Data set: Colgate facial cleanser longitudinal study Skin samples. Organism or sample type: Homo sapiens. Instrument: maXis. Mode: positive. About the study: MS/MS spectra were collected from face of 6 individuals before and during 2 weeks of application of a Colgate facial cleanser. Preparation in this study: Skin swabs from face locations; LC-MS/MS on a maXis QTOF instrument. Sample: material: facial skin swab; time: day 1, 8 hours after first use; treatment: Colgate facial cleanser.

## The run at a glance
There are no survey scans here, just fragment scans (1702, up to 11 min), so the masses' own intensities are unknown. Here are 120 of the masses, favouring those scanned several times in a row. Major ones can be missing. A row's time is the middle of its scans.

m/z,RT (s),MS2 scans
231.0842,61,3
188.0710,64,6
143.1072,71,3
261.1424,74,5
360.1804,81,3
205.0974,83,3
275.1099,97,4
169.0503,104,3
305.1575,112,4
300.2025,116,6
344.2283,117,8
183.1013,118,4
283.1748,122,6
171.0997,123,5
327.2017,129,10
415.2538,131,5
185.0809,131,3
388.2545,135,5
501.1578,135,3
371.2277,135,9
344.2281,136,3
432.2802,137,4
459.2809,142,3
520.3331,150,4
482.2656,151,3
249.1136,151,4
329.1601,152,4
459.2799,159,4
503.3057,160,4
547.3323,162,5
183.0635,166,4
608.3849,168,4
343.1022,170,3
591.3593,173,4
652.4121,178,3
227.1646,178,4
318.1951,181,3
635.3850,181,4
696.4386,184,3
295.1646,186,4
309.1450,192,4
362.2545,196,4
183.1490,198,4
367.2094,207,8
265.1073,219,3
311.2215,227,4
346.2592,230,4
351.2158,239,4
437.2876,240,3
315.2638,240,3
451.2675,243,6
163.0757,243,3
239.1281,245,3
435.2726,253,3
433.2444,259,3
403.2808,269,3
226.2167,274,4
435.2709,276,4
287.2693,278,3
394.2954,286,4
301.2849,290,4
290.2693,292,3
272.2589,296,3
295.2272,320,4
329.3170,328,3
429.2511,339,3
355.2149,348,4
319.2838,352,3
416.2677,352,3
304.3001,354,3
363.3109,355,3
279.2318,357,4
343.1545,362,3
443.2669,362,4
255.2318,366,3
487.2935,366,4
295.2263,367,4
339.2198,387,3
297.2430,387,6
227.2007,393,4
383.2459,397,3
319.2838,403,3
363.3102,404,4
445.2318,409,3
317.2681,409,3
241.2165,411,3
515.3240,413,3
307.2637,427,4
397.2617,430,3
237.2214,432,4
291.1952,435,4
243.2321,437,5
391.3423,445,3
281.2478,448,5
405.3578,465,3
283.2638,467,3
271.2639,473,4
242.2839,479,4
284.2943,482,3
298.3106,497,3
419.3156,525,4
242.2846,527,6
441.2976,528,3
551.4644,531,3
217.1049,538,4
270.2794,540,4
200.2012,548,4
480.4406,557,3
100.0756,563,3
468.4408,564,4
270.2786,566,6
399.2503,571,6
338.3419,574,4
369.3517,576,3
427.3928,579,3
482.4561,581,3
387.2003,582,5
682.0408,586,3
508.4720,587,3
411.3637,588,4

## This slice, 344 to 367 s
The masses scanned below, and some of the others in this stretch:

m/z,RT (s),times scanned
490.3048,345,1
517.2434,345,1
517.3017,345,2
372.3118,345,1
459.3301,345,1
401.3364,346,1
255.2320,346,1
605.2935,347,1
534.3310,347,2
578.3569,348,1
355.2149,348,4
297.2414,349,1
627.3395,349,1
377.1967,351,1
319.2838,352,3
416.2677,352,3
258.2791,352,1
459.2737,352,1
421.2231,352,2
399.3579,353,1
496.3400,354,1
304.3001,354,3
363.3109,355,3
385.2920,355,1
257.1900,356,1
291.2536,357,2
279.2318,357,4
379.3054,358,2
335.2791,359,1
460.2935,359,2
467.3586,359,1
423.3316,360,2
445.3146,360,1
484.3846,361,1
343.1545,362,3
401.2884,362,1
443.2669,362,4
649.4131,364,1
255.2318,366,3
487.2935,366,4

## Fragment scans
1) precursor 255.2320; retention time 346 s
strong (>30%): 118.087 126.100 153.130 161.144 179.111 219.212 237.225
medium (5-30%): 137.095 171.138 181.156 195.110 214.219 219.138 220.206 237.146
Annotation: Losses from the precursor: 2 H2O to 219.212. Formula: undetermined. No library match.

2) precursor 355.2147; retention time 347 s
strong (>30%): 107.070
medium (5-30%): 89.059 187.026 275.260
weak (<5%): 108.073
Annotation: [M+H]+ of C16H34O6S; probably 2-(2-dodecoxyethoxy)ethyl hydrogen sulfate, CCCCCCCCCCCCOCCOCCOS(=O)(=O)O or a near isomer. Confidence 0.75. Likely class: Organic sulfuric acids and derivatives.
Assigned peaks: 89.059 C4H9O2+ | 107.070 C4H11O3+ | 275.260 C16H35O3+ (loss of SO3)

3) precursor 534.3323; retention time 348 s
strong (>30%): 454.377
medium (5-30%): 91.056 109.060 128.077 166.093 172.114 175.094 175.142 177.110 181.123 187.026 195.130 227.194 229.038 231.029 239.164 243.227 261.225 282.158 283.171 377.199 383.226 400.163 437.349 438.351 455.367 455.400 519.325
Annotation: Ion formula probably C23H52NO10S+. A better scan would help confirm this.

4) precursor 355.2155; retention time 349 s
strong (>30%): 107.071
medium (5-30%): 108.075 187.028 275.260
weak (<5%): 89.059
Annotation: [M+H]+ of C16H34O6S; probably 2-(2-dodecoxyethoxy)ethyl hydrogen sulfate, CCCCCCCCCCCCOCCOCCOS(=O)(=O)O or a near isomer. Confidence 0.76. Likely class: Organic sulfuric acids and derivatives.
Assigned peaks: 89.059 C4H9O2+ | 107.071 C4H11O3+ | 187.028 C4H11O6S+ | 275.260 C16H35O3+ (loss of SO3)

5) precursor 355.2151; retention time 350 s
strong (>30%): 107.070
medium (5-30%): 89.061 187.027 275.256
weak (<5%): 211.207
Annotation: [M+H]+ of C16H34O6S; probably 2-(2-dodecoxyethoxy)ethyl hydrogen sulfate, CCCCCCCCCCCCOCCOCCOS(=O)(=O)O or a near isomer. Confidence 0.73. Likely class: Organic sulfuric acids and derivatives.
Assigned peaks: 89.061 C4H9O2+ | 107.070 C4H11O3+ | 187.027 C4H11O6S+ | 211.207 C14H27O+

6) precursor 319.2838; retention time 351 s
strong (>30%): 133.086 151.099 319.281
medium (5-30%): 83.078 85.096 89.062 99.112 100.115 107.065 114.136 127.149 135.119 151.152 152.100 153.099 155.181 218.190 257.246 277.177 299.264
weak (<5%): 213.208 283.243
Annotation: Ion formula C18H39O4+; adduct and structure open. A better scan would help confirm this.

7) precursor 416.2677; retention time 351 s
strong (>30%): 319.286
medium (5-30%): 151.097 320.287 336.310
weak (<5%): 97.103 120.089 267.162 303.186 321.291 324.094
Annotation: Tentatively 2-[2-(2-dodecoxyethoxy)ethoxy]ethyl hydrogen sulfate, CCCCCCCCCCCCOCCOCCOCCOS(=O)(=O)O or a related isomer (C18H38O7S, [M+NH4]+). Confidence 0.60.
Assigned peaks: 151.097 C6H15O4+ | 267.162 C12H27O4S+ | 319.286 C18H39O4+ (loss of H3NO3S)

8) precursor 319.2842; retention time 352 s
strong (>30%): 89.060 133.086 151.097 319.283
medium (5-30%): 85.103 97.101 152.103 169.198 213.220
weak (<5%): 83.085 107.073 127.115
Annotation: Ion formula C18H39O4+; adduct and structure open. Confidence 0.99.
Assigned peaks: 83.085 C6H11+ | 85.103 C6H13+ | 97.101 C7H13+ | 151.097 C6H15O4+ | 319.283 C18H39O4+ precursor

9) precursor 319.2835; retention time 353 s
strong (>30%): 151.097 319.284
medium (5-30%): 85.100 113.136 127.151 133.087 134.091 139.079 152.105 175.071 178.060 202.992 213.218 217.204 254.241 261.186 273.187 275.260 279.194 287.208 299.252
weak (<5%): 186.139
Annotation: Ion C18H39O4+, likely [M+H]+ of C18H38O4; structure open.

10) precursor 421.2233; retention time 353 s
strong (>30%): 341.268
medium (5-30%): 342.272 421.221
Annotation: Comes out with scan 7, and the two masses fit one molecule, C18H38O7S, as [M+NH4]+ there and [M+Na]+ here. [M+Na]+ of C18H38O7S; probably 2-[2-(2-dodecoxyethoxy)ethoxy]ethyl hydrogen sulfate, CCCCCCCCCCCCOCCOCCOCCOS(=O)(=O)O or a near isomer. Confidence 0.72.
Assigned peaks: 341.268 C18H38NaO4+ (loss of SO3) | 421.221 C18H38NaO7S+ precursor

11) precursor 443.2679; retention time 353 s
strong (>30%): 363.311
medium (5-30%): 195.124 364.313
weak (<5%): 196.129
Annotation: Tentatively CCCCCCCCCCCCOCCOCCOCCOCCOS(=O)(=O)O or a related isomer (C20H42O8S, [M+H]+). A better scan would help confirm this. Confidence 0.53.
Assigned peaks: 195.124 C8H19O5+ | 363.311 C20H43O5+ (loss of SO3)

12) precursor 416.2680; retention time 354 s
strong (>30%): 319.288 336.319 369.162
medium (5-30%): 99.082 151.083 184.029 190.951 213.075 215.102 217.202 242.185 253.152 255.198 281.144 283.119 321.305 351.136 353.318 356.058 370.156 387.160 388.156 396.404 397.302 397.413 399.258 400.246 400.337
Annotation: Comes out with scan 10, and together they fit one molecule, C18H38O7S, as [M+Na]+ there and [M+NH4]+ here. That would make the ion C18H42NO7S+.

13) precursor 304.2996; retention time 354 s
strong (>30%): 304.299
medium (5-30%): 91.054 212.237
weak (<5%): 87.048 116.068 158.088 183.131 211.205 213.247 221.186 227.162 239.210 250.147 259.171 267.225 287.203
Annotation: Ion formula C21H38N+; adduct and structure open. Confidence 1.00. Likely class: Benzene and substituted derivatives.
Assigned peaks: 91.054 C7H7+ | 212.237 C14H30N+ (loss of C7H8) | 304.299 C21H38N+ precursor

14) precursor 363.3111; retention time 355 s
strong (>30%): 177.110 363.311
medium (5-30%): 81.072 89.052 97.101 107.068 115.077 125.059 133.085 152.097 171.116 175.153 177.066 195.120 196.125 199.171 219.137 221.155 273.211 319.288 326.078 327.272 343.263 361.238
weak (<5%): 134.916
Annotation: Ion formula probably C20H43O5+.

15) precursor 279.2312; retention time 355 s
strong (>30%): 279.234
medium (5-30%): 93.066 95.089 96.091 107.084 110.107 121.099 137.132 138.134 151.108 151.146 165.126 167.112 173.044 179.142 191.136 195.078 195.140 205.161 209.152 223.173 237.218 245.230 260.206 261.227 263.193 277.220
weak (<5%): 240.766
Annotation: Ion formula C18H31O2+; adduct and structure open. A better scan would help confirm this.

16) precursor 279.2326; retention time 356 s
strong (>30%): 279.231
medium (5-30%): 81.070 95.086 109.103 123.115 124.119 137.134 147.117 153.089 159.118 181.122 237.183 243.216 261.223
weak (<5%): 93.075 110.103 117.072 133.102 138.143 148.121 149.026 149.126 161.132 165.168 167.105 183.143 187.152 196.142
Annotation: Ion formula C18H31O2+; adduct and structure open.

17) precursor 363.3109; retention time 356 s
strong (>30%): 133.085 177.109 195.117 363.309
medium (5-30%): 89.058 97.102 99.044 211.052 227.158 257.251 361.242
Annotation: Ion formula C20H43O5+; adduct and structure open. A better scan would help confirm this.

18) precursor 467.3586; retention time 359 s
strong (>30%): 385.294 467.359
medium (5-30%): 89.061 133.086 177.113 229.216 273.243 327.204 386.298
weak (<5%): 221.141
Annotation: Ion C24H51O8+, likely [M+H]+ of C24H50O8; structure open. Confidence 0.93. Likely class: Organooxygen compounds.
Assigned peaks: 89.061 C4H9O2+ | 133.086 C6H13O3+ | 177.113 C8H17O4+ | 229.216 C14H29O2+ | 273.243 C16H33O3+ | 327.204 C14H31O8+ | 385.294 C22H41O5+ | 467.359 C24H51O8+ precursor
Possible structures for C24H50O8 [M+H]+ (probability): CCCCCCCCCCOCCOCCOCCOCCOCCOCCOCCO: 0.48 | CC(C)CCCCCCCOCCOCCOCCOCCOCCOCCOCCO: 0.05 | something else: 0.47

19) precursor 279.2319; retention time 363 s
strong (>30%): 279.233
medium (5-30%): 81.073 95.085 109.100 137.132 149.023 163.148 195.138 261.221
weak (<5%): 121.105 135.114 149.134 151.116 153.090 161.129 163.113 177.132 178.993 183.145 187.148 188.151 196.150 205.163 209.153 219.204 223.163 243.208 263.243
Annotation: Ion formula C18H31O2+; adduct and structure open.

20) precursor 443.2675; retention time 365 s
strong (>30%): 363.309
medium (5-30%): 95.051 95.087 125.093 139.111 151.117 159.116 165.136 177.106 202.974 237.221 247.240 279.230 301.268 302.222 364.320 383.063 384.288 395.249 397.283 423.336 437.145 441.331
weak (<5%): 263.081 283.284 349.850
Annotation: Tentatively CCCCCCCCCCCCOCCOCCOCCOCCOS(=O)(=O)O or a related isomer (C20H42O8S, [M+H]+). A better scan would help confirm this. Confidence 0.53.
Assigned peaks: 159.116 C12H15+ | 237.221 C16H29O+ | 363.309 C20H43O5+ (loss of SO3) | 395.249 C19H39O6S+ (loss of CH4O2) | 397.283 C19H41O8+ (loss of CH2S)

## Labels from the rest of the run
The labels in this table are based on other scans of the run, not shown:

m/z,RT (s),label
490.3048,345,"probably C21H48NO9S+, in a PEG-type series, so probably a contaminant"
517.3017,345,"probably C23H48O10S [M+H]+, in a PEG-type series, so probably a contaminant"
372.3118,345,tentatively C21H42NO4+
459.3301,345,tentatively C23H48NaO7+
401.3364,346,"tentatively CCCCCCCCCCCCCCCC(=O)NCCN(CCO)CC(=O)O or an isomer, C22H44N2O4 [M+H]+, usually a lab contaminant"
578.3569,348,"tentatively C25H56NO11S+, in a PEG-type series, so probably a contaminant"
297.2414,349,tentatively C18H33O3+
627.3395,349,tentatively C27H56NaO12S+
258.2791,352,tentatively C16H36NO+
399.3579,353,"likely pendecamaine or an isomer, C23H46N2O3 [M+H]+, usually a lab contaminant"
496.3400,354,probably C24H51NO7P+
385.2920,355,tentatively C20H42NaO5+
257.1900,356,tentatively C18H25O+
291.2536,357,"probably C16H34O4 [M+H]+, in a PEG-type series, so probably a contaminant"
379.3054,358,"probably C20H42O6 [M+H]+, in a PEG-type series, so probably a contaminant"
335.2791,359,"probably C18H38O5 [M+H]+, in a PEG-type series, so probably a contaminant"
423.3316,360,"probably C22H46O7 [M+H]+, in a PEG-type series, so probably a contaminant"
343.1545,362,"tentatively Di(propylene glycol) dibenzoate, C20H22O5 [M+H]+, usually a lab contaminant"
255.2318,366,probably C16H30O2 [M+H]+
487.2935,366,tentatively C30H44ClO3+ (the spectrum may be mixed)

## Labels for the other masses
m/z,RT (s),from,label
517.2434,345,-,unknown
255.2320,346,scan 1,unknown
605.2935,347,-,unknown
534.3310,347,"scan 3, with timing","probably [M+NH4]+ of the molecule that gives 517.3017 (C23H48O10S), in a PEG-type series, so probably a contaminant"
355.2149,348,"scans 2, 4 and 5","likely 2-(2-dodecoxyethoxy)ethyl hydrogen sulfate or an isomer, C16H34O6S [M+H]+, usually a lab contaminant"
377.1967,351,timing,"probably [M+Na]+ of the molecule that gives 355.2149 (likely 2-(2-dodecoxyethoxy)ethyl hydrogen sulfate or an isomer), usually a lab contaminant"
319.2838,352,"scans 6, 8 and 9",probably C18H38O4 [M+H]+
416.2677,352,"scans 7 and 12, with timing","probably [M+NH4]+ of the molecule that gives 421.2231 (C18H38O7S), usually a lab contaminant"
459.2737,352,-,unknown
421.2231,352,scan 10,"likely 2-[2-(2-dodecoxyethoxy)ethoxy]ethyl hydrogen sulfate or an isomer, C18H38O7S [M+Na]+, usually a lab contaminant"
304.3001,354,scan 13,C21H38N+
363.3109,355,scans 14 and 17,tentatively C20H43O5+
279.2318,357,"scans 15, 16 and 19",probably C18H31O2+
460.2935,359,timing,"probably [M+NH4]+ of the molecule that gives 443.2669 (tentatively CCCCCCCCCCCCOCCOCCOCCOCCOS(=O)(=O)O or an isomer), usually a lab contaminant"
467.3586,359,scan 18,"probably C24H50O8 [M+H]+, in a PEG-type series, so probably a contaminant"
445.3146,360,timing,"probably [M+Na]+ of the molecule that gives 423.3316 (C22H46O7), in a PEG-type series, so probably a contaminant"
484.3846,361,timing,"probably [M+NH4]+ of the molecule that gives 467.3586 (C24H50O8), in a PEG-type series, so probably a contaminant"
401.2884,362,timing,"probably [M+Na]+ of the molecule that gives 379.3054 (C20H42O6), in a PEG-type series, so probably a contaminant"
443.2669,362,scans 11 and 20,"tentatively CCCCCCCCCCCCOCCOCCOCCOCCOS(=O)(=O)O or an isomer, C20H42O8S [M+H]+, usually a lab contaminant"
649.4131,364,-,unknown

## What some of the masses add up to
- At 345 s, 2 masses probably come from one molecule, C23H48O10S, in a PEG-type series, so probably a contaminant: 517.3017 [M+H]+ and 534.3310 [M+NH4]+.
- At 348 s, 2 masses probably come from one molecule, likely 2-(2-dodecoxyethoxy)ethyl hydrogen sulfate or an isomer (C16H34O6S), usually a lab contaminant: 355.2149 [M+H]+ and 377.1967 [M+Na]+.
- At 352 s, 2 masses probably come from one molecule, likely 2-[2-(2-dodecoxyethoxy)ethoxy]ethyl hydrogen sulfate or an isomer (C18H38O7S), usually a lab contaminant: 421.2231 [M+Na]+ and 416.2677 [M+NH4]+.
- At 358 s, 2 masses probably come from one molecule, C20H42O6, in a PEG-type series, so probably a contaminant: 379.3054 [M+H]+ and 401.2884 [M+Na]+.
- At 359 s, 2 masses probably come from one molecule, C24H50O8, in a PEG-type series, so probably a contaminant: 467.3586 [M+H]+ and 484.3846 [M+NH4]+.
- At 360 s, 2 masses probably come from one molecule, C22H46O7, in a PEG-type series, so probably a contaminant: 423.3316 [M+H]+ and 445.3146 [M+Na]+.
- At 362 s, 2 masses probably come from one molecule, tentatively CCCCCCCCCCCCOCCOCCOCCOCCOS(=O)(=O)O or an isomer (C20H42O8S), usually a lab contaminant: 443.2669 [M+H]+ and 460.2935 [M+NH4]+.